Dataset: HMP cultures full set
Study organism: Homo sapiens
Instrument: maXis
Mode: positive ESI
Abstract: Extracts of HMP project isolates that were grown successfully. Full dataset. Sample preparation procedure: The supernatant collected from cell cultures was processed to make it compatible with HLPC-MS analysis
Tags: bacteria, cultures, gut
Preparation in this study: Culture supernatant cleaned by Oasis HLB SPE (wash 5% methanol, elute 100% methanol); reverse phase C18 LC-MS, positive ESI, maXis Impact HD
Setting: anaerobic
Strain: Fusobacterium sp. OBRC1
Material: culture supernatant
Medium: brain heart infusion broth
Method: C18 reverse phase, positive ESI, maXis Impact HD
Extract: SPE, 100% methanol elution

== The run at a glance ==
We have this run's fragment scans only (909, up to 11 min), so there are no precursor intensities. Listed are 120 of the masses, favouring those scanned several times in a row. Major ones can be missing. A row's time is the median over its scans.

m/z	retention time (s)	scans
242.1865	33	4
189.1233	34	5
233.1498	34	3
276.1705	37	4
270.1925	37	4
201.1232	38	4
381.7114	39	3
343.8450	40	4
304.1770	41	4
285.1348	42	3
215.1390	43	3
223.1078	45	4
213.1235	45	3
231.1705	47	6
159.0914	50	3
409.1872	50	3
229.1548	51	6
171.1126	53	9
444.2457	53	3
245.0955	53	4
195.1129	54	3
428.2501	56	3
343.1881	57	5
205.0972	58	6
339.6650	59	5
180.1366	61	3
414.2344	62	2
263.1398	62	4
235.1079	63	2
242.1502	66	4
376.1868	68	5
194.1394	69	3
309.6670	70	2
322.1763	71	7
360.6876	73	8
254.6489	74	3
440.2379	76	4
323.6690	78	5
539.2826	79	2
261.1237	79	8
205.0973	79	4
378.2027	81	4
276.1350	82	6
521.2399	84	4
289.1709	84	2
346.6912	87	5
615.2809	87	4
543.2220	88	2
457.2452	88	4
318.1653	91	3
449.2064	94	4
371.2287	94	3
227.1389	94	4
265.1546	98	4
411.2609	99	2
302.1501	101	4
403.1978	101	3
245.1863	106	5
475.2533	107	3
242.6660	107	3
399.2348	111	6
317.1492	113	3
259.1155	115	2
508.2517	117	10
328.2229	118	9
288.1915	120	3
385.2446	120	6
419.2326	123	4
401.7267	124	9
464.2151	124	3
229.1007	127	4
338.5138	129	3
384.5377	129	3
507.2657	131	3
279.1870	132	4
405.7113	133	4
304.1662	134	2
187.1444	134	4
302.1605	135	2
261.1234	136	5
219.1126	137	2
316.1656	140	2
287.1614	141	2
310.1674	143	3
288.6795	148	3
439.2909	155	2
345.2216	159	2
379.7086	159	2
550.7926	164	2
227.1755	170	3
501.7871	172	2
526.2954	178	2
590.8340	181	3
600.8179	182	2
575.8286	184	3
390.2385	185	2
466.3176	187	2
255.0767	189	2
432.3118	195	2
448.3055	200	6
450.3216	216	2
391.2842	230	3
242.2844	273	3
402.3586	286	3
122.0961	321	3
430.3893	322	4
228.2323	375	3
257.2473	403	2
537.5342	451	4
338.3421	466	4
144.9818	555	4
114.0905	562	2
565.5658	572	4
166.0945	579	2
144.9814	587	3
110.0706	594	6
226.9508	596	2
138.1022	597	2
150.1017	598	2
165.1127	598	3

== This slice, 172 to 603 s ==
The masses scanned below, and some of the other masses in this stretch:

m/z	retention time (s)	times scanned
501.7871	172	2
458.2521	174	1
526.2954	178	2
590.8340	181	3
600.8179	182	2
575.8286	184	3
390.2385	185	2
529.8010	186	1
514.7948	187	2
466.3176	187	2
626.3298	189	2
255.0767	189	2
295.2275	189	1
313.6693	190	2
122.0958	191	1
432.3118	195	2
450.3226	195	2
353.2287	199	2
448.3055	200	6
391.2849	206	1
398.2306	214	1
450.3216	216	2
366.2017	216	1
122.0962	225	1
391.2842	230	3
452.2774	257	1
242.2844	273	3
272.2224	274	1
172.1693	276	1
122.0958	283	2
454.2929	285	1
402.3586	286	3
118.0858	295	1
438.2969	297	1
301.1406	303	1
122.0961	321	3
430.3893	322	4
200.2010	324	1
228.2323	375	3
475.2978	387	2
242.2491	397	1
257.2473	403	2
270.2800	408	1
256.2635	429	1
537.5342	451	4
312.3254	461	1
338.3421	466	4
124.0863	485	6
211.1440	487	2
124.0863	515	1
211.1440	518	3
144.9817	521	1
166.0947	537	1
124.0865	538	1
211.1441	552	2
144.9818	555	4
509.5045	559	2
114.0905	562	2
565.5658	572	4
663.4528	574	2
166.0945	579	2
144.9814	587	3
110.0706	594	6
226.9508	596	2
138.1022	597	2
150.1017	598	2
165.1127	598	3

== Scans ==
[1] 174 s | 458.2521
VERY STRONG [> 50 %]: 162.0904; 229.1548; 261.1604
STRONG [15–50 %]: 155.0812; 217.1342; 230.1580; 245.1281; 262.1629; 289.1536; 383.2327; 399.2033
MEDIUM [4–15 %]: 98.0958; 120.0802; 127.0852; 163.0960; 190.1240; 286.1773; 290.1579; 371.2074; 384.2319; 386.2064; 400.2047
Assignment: Fragments with one fitting formula: 98.0958 C6H12N+.

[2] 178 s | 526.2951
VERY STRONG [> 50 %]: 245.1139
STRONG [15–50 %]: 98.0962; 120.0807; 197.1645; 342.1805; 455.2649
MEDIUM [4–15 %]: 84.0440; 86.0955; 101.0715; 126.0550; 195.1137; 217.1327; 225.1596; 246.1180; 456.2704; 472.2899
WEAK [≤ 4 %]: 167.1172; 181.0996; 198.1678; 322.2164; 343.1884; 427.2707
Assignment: Fragments with one fitting formula: 126.0550 C6H8NO2+, 101.0715 C4H9N2O+, 98.0962 C6H12N+, 86.0955 C5H12N+, 84.0440 C4H6NO+.

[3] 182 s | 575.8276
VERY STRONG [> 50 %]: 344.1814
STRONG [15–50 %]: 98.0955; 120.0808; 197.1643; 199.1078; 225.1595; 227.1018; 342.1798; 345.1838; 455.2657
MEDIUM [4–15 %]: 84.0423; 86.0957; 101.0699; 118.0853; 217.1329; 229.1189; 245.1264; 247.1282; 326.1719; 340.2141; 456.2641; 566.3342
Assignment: Fragments with one fitting formula: 118.0853 C5H12NO2+, 101.0699 C4H9N2O+, 98.0955 C6H12N+, 86.0957 C5H12N+.

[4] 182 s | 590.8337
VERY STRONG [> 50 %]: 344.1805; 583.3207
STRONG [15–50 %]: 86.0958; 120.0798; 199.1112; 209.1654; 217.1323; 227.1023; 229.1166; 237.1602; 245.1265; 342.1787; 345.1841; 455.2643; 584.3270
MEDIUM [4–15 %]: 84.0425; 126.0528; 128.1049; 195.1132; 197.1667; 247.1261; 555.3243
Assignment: Fragments with one fitting formula: 86.0958 C5H12N+.

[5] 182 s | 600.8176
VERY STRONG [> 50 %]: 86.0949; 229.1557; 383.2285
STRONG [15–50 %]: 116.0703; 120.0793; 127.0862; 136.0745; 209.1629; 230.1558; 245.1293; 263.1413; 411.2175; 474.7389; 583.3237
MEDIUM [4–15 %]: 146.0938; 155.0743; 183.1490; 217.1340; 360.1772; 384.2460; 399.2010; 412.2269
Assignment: Fragments with one fitting formula: 116.0703 C5H10NO2+, 86.0949 C5H12N+.

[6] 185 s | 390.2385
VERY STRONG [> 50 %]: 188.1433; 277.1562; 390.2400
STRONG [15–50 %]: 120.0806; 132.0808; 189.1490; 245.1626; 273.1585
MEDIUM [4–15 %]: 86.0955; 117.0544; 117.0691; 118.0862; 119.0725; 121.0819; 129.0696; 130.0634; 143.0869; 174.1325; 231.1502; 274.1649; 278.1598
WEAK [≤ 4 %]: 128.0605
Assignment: Ion formula probably C21H32N3O4+. Confidence 0.78.
Peaks:
- 86.0955 C5H12N+
- 117.0544 C5H9O3+
- 117.0691 C9H9+
- 118.0862 C5H12NO2+
- 129.0696 C10H9+
- 130.0634 C9H8N+
- 132.0808 C9H10N+
- 188.1433 C13H18N+
- 245.1626 C15H21N2O+
- 273.1585 C16H21N2O2+
- 277.1562 C20H21O+
- 390.2400 C21H32N3O4+ precursor

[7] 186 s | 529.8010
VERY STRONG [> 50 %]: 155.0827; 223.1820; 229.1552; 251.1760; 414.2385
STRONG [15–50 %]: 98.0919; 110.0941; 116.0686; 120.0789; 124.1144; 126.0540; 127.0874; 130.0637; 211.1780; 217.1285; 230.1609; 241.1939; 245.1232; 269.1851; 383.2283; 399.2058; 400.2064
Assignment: Unassigned.

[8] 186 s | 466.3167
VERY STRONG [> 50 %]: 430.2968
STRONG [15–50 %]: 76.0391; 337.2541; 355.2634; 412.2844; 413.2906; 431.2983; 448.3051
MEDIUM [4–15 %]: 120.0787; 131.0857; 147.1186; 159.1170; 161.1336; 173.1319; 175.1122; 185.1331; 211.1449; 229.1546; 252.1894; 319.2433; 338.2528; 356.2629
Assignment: Ion formula C26H44NO6+; adduct and structure open. Confidence 1.00.
Peaks:
- 76.0391 C2H6NO2+
- 131.0857 C10H11+
- 159.1170 C12H15+
- 173.1319 C13H17+
- 175.1122 C12H15O+
- 338.2528 C16H36NO6+
- 355.2634 C24H35O2+
- 412.2844 C26H38NO3+ (3 H2O lost)
- 448.3051 C26H42NO5+ (H2O lost)

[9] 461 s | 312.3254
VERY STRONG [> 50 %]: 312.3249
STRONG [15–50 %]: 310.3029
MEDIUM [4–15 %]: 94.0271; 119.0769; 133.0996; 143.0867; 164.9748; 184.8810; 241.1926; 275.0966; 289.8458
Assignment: Ion formula probably C20H42NO+. This scan alone may not settle the call.

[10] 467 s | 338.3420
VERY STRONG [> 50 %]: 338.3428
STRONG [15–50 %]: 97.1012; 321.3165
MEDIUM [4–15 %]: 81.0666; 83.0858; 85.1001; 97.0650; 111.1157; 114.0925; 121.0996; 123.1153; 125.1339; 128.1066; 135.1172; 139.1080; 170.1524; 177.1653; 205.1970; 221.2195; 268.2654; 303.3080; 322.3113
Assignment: Ion formula C22H44NO+; adduct and structure open.

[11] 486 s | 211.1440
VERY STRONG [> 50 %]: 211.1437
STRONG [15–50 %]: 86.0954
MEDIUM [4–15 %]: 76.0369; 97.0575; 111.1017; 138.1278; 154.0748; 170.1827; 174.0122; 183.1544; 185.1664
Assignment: Ion C11H19N2O2+, likely [M+H]+ of C11H18N2O2; structure open.

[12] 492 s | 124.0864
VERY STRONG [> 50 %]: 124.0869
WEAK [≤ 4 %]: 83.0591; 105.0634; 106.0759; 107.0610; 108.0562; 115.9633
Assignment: Ion formula C6H10N3+; adduct and structure open.

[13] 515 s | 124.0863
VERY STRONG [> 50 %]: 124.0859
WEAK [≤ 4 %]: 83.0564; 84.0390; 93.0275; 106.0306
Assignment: Ion formula probably C6H10N3+.

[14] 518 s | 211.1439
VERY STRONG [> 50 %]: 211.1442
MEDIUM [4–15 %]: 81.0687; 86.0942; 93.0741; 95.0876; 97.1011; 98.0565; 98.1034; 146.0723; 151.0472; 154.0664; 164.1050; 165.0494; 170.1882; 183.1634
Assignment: Ion formula C11H19N2O2+; adduct and structure open. This scan alone may not settle the call.

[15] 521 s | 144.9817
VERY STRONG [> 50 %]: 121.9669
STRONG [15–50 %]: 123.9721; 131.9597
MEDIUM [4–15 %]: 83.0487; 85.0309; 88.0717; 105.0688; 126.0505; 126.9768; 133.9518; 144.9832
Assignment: Ion formula probably C5H2N2NaS+. This scan alone may not settle the call. Much of the strong signal is not assigned to this ion.

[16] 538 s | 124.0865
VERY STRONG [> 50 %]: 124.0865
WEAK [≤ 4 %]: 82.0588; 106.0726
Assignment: Ion formula C6H10N3+; adduct and structure open. This scan alone may not settle the call.

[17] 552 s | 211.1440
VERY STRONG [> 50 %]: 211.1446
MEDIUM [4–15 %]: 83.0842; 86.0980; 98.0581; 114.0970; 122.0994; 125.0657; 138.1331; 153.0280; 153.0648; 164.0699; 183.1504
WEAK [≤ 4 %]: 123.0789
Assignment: Ion C11H19N2O2+, likely [M+H]+ of C11H18N2O2; structure open.

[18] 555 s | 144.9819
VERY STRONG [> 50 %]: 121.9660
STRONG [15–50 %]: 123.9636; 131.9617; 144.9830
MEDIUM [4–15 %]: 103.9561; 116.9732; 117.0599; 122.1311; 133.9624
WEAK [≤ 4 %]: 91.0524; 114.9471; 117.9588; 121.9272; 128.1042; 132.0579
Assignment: Likely inorganic or metal-containing ion. Confidence 0.80.

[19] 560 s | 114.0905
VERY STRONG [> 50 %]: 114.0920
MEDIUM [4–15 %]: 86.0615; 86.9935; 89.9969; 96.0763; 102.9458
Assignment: Ion formula probably C6H12NO+. This scan alone may not settle the call.

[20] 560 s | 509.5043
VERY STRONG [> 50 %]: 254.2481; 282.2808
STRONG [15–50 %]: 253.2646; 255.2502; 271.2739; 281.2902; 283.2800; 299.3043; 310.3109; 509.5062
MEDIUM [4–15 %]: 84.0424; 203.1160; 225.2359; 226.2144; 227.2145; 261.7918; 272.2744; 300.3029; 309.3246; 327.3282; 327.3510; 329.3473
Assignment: Ion C32H65N2O2+, likely [M+H]+ of C32H64N2O2; structure open. Confidence 0.92.
Structure candidates for C32H64N2O2 [M+H]+, most likely first:
- 0.50 N-[2-(tetradecanoylamino)ethyl]hexadecanamide, CCCCCCCCCCCCCCCC(=O)NCCNC(=O)CCCCCCCCCCCCC
- 0.50 other
Peaks:
- 226.2144 C14H28NO+
- 253.2646 C16H33N2+
- 254.2481 C16H32NO+
- 271.2739 C16H35N2O+
- 299.3043 C18H39N2O+
- 309.3246 C20H41N2+
- 310.3109 C20H40NO+
- 509.5062 C32H65N2O2+ precursor

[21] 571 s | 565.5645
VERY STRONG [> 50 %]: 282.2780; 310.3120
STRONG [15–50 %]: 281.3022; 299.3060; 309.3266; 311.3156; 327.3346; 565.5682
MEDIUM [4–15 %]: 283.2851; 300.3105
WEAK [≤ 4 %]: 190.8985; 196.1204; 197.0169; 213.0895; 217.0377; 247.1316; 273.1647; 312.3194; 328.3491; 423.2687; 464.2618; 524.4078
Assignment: Ion formula C36H73N2O2+; adduct and structure open. Confidence 1.00.
Peaks:
- 282.2780 C18H36NO+
- 299.3060 C18H39N2O+
- 309.3266 C20H41N2+
- 327.3346 C20H43N2O+
- 565.5682 C36H73N2O2+ precursor

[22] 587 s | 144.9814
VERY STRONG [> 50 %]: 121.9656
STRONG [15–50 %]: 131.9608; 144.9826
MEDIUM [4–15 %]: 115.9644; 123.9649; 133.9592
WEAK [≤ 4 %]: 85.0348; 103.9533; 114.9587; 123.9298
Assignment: Likely inorganic or metal-containing ion. Confidence 0.80.

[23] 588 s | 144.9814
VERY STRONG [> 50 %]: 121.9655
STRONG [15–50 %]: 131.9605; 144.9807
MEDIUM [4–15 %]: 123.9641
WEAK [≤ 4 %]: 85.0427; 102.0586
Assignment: Likely inorganic or metal-containing ion. Confidence 0.80.

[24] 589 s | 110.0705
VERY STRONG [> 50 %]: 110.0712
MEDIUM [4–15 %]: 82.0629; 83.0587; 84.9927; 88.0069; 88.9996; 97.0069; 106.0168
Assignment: Ion formula probably C5H8N3+. This scan alone may not settle the call.

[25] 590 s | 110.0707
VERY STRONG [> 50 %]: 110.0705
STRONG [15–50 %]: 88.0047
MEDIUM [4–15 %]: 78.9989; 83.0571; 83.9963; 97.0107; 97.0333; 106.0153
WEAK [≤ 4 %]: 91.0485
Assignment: Ion C5H8N3+, likely [M+H]+ of C5H7N3; structure open.

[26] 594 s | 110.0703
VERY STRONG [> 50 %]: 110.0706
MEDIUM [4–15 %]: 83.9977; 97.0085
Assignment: Ion formula C5H8N3+; adduct and structure open. This scan alone may not settle the call.

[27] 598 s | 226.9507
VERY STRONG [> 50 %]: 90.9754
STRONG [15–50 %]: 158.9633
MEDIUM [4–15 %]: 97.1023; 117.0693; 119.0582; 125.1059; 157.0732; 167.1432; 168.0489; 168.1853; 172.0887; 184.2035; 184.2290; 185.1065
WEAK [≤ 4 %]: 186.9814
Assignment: Likely salt cluster ion. This scan alone may not settle the call. Confidence 0.95.

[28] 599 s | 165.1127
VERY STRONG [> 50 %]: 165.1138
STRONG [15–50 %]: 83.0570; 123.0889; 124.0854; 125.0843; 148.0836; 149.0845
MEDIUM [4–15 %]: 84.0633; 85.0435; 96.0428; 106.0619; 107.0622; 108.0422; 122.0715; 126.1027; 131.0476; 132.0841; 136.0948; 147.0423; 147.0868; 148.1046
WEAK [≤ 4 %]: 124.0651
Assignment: Ion formula probably C8H13N4+.

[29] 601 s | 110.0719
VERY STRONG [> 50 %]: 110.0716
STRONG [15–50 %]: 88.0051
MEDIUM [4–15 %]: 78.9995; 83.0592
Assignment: Ion formula C5H8N3+; adduct and structure open. This scan alone may not settle the call.

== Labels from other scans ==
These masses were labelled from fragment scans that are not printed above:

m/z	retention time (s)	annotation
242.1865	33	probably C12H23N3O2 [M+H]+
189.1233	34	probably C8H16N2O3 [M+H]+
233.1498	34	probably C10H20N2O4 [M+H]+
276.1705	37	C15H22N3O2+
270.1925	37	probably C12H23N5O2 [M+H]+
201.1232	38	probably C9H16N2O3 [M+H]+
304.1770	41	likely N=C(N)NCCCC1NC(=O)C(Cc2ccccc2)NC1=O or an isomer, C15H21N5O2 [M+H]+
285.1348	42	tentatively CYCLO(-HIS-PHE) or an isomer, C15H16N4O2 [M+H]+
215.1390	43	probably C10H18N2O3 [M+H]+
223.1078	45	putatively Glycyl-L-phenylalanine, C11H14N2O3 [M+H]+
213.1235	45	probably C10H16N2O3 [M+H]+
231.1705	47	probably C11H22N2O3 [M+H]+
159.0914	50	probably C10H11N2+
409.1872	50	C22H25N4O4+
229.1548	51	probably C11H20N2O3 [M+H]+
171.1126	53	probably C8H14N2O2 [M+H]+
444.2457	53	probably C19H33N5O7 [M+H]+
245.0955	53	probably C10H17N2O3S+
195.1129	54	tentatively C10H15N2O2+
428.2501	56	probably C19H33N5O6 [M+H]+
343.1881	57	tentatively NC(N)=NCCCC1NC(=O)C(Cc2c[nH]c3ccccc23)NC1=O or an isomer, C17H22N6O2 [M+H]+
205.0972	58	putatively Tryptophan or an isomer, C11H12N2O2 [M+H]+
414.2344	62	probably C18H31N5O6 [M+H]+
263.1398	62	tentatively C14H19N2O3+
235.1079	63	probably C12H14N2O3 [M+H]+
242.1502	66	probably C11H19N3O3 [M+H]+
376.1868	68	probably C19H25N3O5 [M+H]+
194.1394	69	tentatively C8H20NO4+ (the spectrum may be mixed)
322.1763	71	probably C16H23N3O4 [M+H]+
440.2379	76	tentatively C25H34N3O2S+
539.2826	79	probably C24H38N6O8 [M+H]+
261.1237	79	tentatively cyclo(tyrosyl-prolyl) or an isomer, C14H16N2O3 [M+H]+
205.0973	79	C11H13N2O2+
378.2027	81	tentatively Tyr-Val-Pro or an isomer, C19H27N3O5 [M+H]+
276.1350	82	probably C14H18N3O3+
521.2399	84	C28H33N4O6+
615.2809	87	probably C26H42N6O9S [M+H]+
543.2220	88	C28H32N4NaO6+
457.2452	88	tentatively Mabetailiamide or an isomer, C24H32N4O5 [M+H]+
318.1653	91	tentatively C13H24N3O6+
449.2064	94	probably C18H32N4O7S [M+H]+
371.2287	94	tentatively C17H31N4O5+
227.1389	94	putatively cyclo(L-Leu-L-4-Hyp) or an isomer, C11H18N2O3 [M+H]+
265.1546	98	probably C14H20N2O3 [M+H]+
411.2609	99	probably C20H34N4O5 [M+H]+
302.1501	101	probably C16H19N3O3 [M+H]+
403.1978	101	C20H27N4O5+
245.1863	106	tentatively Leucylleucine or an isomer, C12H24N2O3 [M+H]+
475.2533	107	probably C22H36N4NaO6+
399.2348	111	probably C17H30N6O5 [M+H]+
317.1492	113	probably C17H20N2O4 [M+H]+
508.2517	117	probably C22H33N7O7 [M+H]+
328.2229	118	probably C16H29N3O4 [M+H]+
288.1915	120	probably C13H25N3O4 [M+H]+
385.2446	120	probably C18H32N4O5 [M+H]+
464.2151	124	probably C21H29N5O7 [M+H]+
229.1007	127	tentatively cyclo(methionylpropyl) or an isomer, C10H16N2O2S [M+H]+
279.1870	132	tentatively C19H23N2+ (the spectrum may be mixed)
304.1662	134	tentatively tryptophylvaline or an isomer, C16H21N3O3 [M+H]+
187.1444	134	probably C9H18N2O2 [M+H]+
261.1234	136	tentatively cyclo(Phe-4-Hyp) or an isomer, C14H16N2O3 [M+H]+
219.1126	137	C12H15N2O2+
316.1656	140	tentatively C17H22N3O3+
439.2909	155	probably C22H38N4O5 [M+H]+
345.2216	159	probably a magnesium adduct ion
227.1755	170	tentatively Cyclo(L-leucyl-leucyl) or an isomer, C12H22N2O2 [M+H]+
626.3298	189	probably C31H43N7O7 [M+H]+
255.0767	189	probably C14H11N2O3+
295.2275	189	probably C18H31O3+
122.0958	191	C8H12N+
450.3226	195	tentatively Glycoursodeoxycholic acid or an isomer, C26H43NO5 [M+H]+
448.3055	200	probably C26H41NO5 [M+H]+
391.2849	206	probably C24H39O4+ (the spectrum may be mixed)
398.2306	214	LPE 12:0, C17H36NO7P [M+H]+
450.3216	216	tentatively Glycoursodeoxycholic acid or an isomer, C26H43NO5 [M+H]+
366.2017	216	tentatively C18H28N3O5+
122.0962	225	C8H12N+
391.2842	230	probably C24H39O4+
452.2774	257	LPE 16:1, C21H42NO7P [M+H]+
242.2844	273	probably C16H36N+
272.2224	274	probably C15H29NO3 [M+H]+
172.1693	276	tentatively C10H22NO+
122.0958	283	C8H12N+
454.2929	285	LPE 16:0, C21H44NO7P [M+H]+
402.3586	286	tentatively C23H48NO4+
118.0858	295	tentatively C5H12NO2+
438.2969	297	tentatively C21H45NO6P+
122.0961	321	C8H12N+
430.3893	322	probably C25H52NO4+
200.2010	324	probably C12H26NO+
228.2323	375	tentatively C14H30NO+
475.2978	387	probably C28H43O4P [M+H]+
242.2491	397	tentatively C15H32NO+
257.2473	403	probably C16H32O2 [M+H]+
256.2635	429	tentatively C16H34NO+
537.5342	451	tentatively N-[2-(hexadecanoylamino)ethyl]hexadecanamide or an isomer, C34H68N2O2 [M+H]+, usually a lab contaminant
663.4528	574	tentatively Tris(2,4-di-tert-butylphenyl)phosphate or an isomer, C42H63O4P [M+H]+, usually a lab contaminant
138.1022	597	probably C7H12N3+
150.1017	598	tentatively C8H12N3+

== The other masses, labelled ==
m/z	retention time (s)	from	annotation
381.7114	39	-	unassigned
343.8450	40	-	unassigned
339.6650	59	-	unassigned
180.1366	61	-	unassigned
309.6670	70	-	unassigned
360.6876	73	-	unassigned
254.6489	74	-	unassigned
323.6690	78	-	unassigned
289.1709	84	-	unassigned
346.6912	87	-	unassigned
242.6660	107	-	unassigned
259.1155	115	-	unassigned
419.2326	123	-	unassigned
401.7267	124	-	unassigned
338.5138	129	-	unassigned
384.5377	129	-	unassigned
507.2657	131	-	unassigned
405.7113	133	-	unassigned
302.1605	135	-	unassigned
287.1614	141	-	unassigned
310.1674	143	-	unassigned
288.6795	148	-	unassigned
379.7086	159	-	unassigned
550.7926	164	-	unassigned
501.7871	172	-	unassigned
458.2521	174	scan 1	unassigned
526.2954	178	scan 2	unassigned
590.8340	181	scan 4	unassigned
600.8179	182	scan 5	unassigned
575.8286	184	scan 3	unassigned
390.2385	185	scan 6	tentatively C21H32N3O4+
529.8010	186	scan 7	unassigned
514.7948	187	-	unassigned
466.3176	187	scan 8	C26H44NO6+
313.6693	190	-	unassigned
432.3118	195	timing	probably [M+H-H2O]+ of the molecule that gives 450.3226 (tentatively Glycoursodeoxycholic acid or an isomer)
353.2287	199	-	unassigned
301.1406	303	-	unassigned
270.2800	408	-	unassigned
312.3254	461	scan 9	tentatively C20H42NO+
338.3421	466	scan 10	probably C22H44NO+
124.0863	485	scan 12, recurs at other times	probably C6H10N3+ (perhaps background, or a peak's tail)
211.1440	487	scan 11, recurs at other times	probably C11H18N2O2 [M+H]+ (perhaps background, or a peak's tail)
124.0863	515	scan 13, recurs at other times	tentatively C6H10N3+ (perhaps background, or a peak's tail)
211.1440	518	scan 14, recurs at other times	probably C11H19N2O2+ (perhaps background, or a peak's tail)
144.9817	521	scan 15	tentatively C5H2N2NaS+ (the spectrum may be mixed)
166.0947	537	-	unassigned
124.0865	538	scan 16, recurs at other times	probably C6H10N3+ (perhaps background, or a peak's tail)
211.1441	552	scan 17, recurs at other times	probably C11H18N2O2 [M+H]+ (perhaps background, or a peak's tail)
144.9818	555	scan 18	probably an inorganic or metal-containing ion
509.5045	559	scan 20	probably C32H64N2O2 [M+H]+
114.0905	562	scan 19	tentatively C6H12NO+
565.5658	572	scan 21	C36H73N2O2+
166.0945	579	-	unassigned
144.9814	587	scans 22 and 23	probably an inorganic or metal-containing ion
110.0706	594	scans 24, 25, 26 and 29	probably C5H7N3 [M+H]+
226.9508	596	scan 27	probably a salt cluster ion
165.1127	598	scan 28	tentatively C8H13N4+

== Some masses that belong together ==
- At 195 s, 2 masses probably come from one molecule, tentatively Glycoursodeoxycholic acid or an isomer (C26H43NO5): 450.3226 [M+H]+ and 432.3118 [M+H-H2O]+.